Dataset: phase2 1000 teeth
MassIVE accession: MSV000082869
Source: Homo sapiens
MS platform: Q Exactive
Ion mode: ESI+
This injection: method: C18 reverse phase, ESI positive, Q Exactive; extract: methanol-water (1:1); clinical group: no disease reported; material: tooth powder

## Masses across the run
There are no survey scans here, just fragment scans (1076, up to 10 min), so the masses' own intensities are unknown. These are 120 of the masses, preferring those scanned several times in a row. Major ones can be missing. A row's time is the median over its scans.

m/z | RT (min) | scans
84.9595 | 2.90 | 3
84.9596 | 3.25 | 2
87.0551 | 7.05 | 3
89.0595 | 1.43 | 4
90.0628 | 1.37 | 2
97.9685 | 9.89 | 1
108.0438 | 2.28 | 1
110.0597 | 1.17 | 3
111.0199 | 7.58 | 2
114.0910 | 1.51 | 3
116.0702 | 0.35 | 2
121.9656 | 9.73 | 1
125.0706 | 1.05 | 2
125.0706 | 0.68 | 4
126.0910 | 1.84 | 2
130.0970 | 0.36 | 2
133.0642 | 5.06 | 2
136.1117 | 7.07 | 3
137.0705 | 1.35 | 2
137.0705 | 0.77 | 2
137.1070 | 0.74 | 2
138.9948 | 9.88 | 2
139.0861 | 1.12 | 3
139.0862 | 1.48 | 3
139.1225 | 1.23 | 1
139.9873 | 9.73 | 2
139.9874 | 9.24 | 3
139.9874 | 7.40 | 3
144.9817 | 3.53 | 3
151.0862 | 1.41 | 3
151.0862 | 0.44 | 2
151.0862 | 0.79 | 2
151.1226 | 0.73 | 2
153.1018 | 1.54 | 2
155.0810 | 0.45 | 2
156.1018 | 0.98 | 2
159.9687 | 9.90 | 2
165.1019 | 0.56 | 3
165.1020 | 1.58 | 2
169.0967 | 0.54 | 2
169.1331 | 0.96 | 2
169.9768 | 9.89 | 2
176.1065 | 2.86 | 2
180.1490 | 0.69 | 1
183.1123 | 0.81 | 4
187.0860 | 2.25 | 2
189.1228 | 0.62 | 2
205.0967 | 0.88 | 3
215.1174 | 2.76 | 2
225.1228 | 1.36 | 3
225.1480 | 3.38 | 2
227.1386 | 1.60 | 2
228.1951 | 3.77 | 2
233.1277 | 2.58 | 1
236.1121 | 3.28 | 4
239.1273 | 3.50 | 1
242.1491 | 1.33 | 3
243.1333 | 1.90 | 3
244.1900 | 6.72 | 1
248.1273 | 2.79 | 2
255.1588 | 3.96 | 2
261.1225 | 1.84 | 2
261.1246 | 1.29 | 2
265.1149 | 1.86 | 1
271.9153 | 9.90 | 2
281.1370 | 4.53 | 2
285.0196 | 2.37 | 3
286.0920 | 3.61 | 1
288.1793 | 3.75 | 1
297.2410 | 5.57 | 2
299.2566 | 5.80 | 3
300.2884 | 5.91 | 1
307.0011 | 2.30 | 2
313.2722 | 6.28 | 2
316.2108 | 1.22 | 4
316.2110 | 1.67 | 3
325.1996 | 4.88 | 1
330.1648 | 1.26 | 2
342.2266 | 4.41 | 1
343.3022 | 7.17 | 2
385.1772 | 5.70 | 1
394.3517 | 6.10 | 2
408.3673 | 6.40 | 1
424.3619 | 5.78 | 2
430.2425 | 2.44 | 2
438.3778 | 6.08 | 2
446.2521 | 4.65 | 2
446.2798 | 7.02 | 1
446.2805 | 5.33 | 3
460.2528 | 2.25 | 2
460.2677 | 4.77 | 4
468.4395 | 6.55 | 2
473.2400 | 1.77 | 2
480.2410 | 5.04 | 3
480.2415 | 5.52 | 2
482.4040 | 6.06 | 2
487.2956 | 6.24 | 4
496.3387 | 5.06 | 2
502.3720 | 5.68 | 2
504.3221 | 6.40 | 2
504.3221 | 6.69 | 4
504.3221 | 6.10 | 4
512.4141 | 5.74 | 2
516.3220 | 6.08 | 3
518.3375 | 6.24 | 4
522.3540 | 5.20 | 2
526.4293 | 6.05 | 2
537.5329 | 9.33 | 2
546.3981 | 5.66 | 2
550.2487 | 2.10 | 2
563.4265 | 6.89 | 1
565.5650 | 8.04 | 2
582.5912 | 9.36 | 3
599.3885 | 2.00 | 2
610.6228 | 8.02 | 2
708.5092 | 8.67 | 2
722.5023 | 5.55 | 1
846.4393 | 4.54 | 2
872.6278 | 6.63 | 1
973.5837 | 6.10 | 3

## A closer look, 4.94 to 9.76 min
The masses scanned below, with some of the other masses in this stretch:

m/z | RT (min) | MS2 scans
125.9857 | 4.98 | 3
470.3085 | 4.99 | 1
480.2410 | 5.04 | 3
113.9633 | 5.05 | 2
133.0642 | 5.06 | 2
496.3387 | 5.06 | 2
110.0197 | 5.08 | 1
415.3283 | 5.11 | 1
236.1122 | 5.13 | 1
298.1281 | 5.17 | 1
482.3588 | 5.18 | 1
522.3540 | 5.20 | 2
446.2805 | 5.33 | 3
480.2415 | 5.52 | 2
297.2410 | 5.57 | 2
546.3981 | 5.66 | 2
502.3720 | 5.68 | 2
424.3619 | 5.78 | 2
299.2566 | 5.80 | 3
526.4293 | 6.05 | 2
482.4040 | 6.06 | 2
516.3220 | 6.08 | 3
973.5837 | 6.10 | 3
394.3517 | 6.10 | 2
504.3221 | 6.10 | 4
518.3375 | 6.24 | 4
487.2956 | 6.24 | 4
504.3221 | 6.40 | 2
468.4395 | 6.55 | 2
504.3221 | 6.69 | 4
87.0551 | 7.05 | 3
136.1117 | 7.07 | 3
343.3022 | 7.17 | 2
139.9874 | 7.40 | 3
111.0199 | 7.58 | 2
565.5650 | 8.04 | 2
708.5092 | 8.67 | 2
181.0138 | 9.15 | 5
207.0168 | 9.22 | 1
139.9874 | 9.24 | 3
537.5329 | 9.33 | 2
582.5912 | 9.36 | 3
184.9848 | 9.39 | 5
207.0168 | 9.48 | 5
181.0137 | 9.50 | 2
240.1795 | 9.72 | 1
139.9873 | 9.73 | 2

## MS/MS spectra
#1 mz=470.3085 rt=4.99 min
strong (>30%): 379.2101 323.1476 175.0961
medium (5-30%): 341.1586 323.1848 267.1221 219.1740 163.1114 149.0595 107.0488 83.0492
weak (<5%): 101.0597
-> C25H44NO7+; most likely C25H40O7 as [M+NH4]+. No structure assigned. Confidence 0.84.
Candidates for C25H40O7 [M+NH4]+, with the chance of each: CCC(=O)OCC(CO)(CO)COC(=O)CCc1cc(C(C)(C)C)c(O)c(C(C)(C)C)c1 (in silico): 0.20; other: 0.80
Annotated peaks: 83.0492 C5H7O+; 107.0488 C7H7O+; 149.0595 C9H9O2+; 163.1114 C11H15O+; 175.0961 C8H15O4+; 219.1740 C15H23O+; 267.1221 C14H19O5+; 323.1848 C18H27O5+ loss of C7H17NO2; 341.1586 C17H25O7+ loss of C8H19N

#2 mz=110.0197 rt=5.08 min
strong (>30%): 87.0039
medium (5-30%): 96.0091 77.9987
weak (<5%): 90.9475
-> Reads as inorganic or metal-containing ion. Confidence 0.92.

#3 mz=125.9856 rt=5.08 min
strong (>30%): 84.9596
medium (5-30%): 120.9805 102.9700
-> Probably not a sample metabolite as such: calcium adduct ion, CaC3H4NO2+. Confidence 0.65.

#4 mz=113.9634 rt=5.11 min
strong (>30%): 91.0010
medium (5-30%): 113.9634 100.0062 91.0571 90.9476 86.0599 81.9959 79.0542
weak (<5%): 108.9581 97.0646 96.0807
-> No confident formula. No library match.

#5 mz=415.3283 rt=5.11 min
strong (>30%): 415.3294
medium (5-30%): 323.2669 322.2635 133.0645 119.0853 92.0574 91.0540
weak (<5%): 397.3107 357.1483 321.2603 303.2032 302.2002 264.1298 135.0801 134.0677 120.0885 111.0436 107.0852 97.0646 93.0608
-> Low-mass fragments fit 135.0801 C9H11O+, 119.0853 C9H11+, 107.0852 C8H11+, 91.0540 C7H7+. Often a marker: 91.0540 (benzyl or tropylium); isomers are possible. No confident formula. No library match.

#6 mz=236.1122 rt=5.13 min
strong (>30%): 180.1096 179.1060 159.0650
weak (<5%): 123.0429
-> [M+NH4]+ of C9H14O6; a weak lead is triacetin, CC(=O)OCC(COC(C)=O)OC(C)=O or something close to it.

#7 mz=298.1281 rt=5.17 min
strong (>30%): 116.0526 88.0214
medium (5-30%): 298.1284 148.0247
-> Ion formula probably C15H24NOS2+. Confidence 0.51.
Annotated peaks: 88.0214 C3H6NS+; 116.0526 C5H10NS+ loss of C10H14OS; 148.0247 C5H10NS2+ loss of C10H14O; 298.1284 precursor

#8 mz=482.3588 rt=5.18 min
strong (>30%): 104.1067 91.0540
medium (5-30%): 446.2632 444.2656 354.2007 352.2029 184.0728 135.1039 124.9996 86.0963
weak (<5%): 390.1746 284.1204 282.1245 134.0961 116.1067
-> C24H53NO6P+; most likely C24H52NO6P as [M+H]+. No structure assigned. Confidence 0.96. Likely class: Glycerophospholipids.
Annotated peaks: 86.0963 C5H12N+; 91.0540 C7H7+; 104.1067 C5H14NO+; 116.1067 C6H14NO+; 124.9996 C2H6O4P+; 184.0728 C5H15NO4P+

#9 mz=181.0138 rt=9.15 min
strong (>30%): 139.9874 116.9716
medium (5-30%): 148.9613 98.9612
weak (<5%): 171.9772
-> Reads as inorganic or metal-containing ion. Confidence 0.80.

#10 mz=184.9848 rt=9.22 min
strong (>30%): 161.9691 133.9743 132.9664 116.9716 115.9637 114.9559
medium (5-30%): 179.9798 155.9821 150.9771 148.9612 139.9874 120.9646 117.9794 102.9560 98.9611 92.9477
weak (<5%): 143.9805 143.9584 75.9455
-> Reads as inorganic or metal-containing ion. Confidence 0.80.

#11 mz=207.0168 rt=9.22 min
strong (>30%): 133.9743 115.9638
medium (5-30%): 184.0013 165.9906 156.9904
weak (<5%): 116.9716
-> Reads as inorganic or metal-containing ion. This scan alone may not settle the call. Confidence 0.78.

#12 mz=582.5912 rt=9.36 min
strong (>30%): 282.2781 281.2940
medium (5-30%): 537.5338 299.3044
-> [M+NH4]+ of C36H72N2O2; a weak lead is N-[2-(hexadecanoylamino)ethyl]octadecanamide, CCCCCCCCCCCCCCCCCC(=O)NCCNC(=O)CCCCCCCCCCCCCCC or something close to it. Confidence 0.65.
Annotated peaks: 281.2940 C18H37N2+; 282.2781 C18H36NO+; 299.3044 C18H39N2O+; 537.5338 C34H69N2O2+ loss of C2H7N

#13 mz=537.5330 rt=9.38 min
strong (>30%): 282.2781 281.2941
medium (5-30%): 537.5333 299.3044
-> Likely N-[2-(hexadecanoylamino)ethyl]hexadecanamide, CCCCCCCCCCCCCCCC(=O)NCCNC(=O)CCCCCCCCCCCCCCC or a close isomer (C34H68N2O2, [M+H]+). Confidence 0.73. Likely class: Fatty Acyls.
Annotated peaks: 281.2941 C18H37N2+; 282.2781 C18H36NO+; 299.3044 C18H39N2O+; 537.5333 precursor

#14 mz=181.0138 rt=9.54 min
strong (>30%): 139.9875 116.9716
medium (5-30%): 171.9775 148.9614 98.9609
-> Reads as inorganic or metal-containing ion. Confidence 0.80.

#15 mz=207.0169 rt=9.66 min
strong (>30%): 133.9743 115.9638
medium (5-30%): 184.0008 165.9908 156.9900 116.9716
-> Reads as inorganic or metal-containing ion. This scan alone may not settle the call. Confidence 0.78.

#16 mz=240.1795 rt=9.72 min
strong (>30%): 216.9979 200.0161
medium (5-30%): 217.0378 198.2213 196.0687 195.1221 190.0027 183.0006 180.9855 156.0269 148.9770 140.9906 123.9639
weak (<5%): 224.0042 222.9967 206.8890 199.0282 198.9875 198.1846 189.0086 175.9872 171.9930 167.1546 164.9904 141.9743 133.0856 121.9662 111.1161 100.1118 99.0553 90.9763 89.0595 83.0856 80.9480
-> The ion is C10H26NO5+. This scan alone may not settle the call. Much of the strong signal is not assigned to this ion.

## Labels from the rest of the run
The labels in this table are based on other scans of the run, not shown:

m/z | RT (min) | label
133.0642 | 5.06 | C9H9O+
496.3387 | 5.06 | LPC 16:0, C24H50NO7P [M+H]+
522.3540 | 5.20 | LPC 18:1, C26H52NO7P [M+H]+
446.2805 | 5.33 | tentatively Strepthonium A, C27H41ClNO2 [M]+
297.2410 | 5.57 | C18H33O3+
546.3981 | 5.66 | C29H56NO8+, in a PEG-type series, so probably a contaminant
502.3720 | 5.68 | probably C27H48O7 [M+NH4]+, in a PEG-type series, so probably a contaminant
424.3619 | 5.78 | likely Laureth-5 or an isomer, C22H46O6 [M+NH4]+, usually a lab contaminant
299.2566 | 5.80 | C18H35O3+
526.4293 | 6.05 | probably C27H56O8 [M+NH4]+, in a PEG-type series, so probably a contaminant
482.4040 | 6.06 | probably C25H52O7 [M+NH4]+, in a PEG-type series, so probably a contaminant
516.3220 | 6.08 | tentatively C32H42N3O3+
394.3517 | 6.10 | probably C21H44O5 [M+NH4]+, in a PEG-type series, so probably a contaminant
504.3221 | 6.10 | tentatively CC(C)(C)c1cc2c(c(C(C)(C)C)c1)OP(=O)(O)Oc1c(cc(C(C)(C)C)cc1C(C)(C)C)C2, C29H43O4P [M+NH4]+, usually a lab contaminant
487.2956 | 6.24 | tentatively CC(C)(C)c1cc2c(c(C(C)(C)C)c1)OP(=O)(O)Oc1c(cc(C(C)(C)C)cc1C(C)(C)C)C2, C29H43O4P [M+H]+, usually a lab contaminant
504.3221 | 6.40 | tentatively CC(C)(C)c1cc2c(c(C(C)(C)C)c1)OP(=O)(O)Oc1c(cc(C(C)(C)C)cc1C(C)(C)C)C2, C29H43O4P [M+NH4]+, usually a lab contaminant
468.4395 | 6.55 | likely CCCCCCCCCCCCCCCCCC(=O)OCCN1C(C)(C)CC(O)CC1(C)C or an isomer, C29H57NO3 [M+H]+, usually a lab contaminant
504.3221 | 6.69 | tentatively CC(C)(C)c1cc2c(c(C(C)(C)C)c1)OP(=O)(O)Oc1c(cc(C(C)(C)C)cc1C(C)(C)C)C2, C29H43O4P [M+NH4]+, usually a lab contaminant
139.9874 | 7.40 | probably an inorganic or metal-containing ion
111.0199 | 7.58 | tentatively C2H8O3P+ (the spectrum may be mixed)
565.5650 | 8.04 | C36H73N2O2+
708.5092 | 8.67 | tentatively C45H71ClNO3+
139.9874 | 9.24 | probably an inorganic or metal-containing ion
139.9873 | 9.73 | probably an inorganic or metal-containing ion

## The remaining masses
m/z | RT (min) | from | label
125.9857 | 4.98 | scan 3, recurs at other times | probably a calcium adduct ion (perhaps background, or a peak's tail)
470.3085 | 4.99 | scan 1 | probably C25H40O7 [M+NH4]+
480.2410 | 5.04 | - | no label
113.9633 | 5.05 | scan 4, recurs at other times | no label (perhaps background, or a peak's tail)
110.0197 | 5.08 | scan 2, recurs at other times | probably an inorganic or metal-containing ion (perhaps background, or a peak's tail)
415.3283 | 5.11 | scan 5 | no label
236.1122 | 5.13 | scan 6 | tentatively triacetin or an isomer, C9H14O6 [M+NH4]+
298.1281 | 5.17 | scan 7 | tentatively C15H24NOS2+
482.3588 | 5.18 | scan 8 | probably C24H52NO6P [M+H]+
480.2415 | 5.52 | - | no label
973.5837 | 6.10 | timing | probably [2M+H]+ of the molecule that gives 504.3221 (C29H43O4P), usually a lab contaminant
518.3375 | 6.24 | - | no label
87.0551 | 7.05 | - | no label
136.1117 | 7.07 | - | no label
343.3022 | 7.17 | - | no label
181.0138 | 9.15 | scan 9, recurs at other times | probably an inorganic or metal-containing ion (perhaps background, or a peak's tail)
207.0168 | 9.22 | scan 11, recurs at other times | probably an inorganic or metal-containing ion (perhaps background, or a peak's tail)
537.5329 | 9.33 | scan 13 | likely N-[2-(hexadecanoylamino)ethyl]hexadecanamide or an isomer, C34H68N2O2 [M+H]+, usually a lab contaminant
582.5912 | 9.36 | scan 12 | tentatively N-[2-(hexadecanoylamino)ethyl]octadecanamide or an isomer, C36H72N2O2 [M+NH4]+, usually a lab contaminant
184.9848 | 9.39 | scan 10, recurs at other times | probably an inorganic or metal-containing ion (perhaps background, or a peak's tail)
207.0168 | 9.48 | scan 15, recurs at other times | probably an inorganic or metal-containing ion (perhaps background, or a peak's tail)
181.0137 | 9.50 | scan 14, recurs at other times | probably an inorganic or metal-containing ion (perhaps background, or a peak's tail)
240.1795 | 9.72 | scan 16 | probably C10H26NO5+ (the spectrum may be mixed)

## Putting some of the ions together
- At 6.10 min, 2 masses probably come from one molecule, tentatively CC(C)(C)c1cc2c(c(C(C)(C)C)c1)OP(=O)(O)Oc1c(cc(C(C)(C)C)cc1C(C)(C)C)C2 (C29H43O4P), usually a lab contaminant: 504.3221 [M+NH4]+ and 973.5837 [2M+H]+.